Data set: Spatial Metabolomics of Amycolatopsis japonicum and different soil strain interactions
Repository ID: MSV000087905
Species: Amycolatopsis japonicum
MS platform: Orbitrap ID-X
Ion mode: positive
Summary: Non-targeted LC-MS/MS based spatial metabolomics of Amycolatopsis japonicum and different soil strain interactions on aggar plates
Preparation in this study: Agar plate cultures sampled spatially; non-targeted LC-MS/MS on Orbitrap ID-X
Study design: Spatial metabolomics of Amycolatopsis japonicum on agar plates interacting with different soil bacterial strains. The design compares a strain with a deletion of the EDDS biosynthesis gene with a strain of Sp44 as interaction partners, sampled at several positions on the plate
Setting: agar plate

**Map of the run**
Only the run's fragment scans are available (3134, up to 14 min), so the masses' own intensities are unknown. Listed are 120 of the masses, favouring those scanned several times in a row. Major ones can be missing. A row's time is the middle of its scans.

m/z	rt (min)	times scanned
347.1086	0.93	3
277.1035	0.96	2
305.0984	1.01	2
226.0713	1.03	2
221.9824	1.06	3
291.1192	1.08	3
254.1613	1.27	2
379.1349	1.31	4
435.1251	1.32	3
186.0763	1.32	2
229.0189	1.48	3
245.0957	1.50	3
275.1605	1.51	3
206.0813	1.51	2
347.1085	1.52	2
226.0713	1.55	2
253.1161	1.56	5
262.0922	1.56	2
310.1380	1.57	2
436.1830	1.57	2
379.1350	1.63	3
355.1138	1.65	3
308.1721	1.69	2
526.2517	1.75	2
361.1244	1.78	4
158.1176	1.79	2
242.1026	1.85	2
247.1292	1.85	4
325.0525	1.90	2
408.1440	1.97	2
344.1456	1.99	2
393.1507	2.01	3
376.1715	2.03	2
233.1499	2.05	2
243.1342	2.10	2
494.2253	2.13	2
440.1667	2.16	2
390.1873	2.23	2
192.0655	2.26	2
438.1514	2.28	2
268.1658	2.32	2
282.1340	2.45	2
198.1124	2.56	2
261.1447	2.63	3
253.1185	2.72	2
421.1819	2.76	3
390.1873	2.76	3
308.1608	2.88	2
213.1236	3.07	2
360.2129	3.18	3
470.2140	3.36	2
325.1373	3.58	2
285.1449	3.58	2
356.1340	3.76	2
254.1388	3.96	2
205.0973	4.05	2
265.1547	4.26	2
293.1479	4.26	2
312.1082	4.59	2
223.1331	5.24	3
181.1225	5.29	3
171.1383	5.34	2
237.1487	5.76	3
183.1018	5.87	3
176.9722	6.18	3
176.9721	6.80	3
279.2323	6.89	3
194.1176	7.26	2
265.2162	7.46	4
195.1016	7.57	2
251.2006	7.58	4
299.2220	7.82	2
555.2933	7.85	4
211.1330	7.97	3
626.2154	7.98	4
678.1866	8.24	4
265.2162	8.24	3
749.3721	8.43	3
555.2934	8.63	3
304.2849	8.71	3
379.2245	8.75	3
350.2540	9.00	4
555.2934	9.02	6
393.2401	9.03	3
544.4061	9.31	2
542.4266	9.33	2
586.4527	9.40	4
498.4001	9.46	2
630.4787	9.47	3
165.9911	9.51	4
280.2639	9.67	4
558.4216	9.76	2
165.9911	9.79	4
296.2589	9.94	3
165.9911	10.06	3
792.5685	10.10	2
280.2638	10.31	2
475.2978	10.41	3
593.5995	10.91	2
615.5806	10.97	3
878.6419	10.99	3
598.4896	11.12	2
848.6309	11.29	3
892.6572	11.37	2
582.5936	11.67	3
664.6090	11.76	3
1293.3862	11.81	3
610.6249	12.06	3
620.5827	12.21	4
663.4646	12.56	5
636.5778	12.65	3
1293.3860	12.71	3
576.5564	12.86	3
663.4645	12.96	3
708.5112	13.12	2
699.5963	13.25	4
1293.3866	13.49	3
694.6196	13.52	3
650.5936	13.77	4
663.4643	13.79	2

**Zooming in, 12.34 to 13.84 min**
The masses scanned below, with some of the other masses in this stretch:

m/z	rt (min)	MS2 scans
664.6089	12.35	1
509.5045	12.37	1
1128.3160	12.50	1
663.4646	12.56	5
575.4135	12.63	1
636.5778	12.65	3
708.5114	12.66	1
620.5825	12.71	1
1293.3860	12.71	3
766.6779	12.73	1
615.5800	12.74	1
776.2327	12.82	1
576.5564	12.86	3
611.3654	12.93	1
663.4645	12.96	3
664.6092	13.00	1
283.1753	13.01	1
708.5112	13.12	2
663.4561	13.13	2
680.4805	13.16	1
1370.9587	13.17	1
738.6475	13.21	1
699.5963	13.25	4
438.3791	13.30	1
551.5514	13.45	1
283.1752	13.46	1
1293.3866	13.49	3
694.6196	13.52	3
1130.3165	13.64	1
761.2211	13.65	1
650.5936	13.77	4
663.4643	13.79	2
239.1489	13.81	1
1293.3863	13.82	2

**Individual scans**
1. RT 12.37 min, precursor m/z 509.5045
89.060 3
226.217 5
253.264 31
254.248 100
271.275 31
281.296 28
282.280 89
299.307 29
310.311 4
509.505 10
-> Peaks explained: 271.275 C16H35N2O+, 254.248 C16H32NO+, 253.264 C16H33N2+. Likely formula C32H64N2O2 ([M+H]+, ion C32H65N2O2+).
Structure candidates for C32H64N2O2 [M+H]+, most likely first:
- N-[2-(tetradecanoylamino)ethyl]hexadecanamide, CCCCCCCCCCCCCCCC(=O)NCCNC(=O)CCCCCCCCCCCCC (0.50)
- other (0.50)

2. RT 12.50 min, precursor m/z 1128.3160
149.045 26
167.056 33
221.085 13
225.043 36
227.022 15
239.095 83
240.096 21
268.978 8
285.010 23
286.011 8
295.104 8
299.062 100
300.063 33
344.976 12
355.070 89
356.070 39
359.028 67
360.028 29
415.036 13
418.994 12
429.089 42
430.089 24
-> Likely siloxane background ion.

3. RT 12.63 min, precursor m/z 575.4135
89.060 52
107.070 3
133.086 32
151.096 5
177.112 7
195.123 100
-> Likely formula C29H60O9 ([M+Na]+, ion C29H60NaO9+). Likely class: Organooxygen compounds. This ion alone may not settle the call.

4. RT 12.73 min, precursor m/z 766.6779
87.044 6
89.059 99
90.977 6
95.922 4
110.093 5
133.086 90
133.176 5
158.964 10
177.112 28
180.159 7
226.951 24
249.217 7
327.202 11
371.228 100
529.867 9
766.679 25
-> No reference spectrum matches. No formula scored well. Fragments with one fitting formula: 133.086 C6H13O3+, 89.059 C4H9O2+, 87.044 C4H7O2+. Commonly read as 133.086 (polyethylene glycol unit), 89.059 (polyethylene glycol unit), though other structures fit.

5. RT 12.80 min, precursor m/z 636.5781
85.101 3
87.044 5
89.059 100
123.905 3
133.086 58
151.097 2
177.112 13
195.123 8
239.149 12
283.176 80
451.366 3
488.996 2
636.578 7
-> Assigned product ions: 283.176 C12H27O7+, 239.149 C10H23O6+, 195.123 C8H19O5+. Ion formula probably C36H78NO7+.
Structure candidates for C36H74O7 [M+NH4]+, most likely first:
- CCCCCCCCCCCCOCCOCCOCCOCCOCCOCCOCCCCCCCCCCCC (0.09)
- CCCCCCCCCCCCCCCCCCCCCCCCOCCOCCOCCOCCOCCOCCO (in silico) (0.08)
- other (0.83)

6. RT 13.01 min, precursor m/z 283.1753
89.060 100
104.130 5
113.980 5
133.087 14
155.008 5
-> The ion is C12H27O7+. Likely class: Organooxygen compounds. May be an in-source fragment.

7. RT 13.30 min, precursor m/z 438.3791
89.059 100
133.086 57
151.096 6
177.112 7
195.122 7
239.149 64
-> Peaks explained: 239.149 C10H23O6+, 195.122 C8H19O5+, 151.096 C6H15O4+. Likely formula C23H48O6 ([M+NH4]+, ion C23H52NO6+).
Structure candidates for C23H48O6 [M+NH4]+, most likely first:
- 2-[2-[2-[2-(2-tridecoxyethoxy)ethoxy]ethoxy]ethoxy]ethanol, CCCCCCCCCCCCCOCCOCCOCCOCCOCCO (0.13)
- CCCCCCCCCCCC(C)OCCOCCOCCOCCOCCO (in silico) (0.08)
- CCCCCCCC(CCCCC)OCCOCCOCCOCCOCCO (0.03)
- other (0.76)

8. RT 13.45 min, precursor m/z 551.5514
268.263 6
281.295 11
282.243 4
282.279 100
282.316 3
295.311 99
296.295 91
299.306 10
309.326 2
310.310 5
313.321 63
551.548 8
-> Assigned ions: 313.321 C19H41N2O+, 299.306 C18H39N2O+, 296.295 C19H38NO+, 295.311 C19H39N2+, 282.279 C18H36NO+, 281.295 C18H37N2+. [M+H]+ of C35H70N2O2; a weak lead is N-[2-(hexadecanoylamino)ethyl]heptadecanamide, CCCCCCCCCCCCCCCCC(=O)NCCNC(=O)CCCCCCCCCCCCCCC or something close to it. Likely class: Fatty Acyls.

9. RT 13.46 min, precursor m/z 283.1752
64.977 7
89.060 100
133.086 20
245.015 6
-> Fragment formulas: 133.086 C6H13O3+, 89.060 C4H9O2+. The ion is C12H27O7+. May be an in-source fragment.

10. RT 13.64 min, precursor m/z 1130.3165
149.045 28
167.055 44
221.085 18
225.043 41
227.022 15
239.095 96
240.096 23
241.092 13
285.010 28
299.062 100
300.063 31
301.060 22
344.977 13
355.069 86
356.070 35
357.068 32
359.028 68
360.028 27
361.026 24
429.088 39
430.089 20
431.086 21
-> Likely siloxane background ion.

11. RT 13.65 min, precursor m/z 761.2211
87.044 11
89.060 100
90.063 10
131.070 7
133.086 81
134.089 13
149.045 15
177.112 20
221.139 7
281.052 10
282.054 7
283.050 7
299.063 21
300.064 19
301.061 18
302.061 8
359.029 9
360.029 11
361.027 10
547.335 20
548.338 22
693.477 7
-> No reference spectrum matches. No formula scored well. Fragments with one fitting formula: 133.086 C6H13O3+, 131.070 C6H11O3+, 89.060 C4H9O2+, 87.044 C4H7O2+. Commonly read as 133.086 (polyethylene glycol unit), 89.060 (polyethylene glycol unit), though other structures fit.

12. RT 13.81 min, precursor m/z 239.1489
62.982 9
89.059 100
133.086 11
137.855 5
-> Assigned product ions: 133.086 C6H13O3+, 89.059 C4H9O2+. Tentatively pentaethylene glycol, OCCOCCOCCOCCOCCO (C10H22O6, [M+H]+).
Structure candidates for C10H22O6 [M+H]+, most likely first:
- pentaethylene glycol, OCCOCCOCCOCCOCCO (0.67)
- other (0.33)

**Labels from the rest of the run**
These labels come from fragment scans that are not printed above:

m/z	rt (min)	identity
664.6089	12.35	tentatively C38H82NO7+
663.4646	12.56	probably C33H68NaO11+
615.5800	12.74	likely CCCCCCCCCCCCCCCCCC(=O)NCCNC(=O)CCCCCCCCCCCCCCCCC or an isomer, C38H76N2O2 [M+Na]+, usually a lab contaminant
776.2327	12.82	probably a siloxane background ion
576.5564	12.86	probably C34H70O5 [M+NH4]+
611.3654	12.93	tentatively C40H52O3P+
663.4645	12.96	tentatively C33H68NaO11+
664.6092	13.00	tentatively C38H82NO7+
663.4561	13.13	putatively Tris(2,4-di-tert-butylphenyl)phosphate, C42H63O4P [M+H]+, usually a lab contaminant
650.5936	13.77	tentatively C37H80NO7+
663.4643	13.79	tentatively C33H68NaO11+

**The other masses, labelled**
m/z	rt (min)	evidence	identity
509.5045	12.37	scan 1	probably C32H64N2O2 [M+H]+
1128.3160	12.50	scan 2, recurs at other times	probably a siloxane background ion (perhaps background, or a peak's tail)
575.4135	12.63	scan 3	probably C29H60O9 [M+Na]+
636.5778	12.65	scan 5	tentatively C36H78NO7+
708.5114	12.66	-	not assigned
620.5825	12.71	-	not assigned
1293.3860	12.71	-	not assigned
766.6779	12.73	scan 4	not assigned
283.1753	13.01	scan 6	C12H27O7+
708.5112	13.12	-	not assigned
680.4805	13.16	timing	probably [M+NH4]+ of the molecule that gives 663.4561 (putatively Tris(2,4-di-tert-butylphenyl)phosphate), usually a lab contaminant
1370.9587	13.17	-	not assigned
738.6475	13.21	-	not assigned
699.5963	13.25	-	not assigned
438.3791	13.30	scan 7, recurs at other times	probably C23H48O6 [M+NH4]+ (perhaps background, or a peak's tail)
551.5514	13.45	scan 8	tentatively N-[2-(hexadecanoylamino)ethyl]heptadecanamide or an isomer, C35H70N2O2 [M+H]+, usually a lab contaminant
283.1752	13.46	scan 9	C12H27O7+
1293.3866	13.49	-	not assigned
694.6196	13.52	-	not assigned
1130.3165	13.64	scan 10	probably a siloxane background ion
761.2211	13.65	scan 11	not assigned
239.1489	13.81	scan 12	tentatively pentaethylene glycol, C10H22O6 [M+H]+, usually a lab contaminant
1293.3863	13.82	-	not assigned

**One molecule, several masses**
- At 13.13 min, 2 masses probably come from one molecule, putatively Tris(2,4-di-tert-butylphenyl)phosphate (C42H63O4P), usually a lab contaminant: 663.4561 [M+H]+ and 680.4805 [M+NH4]+.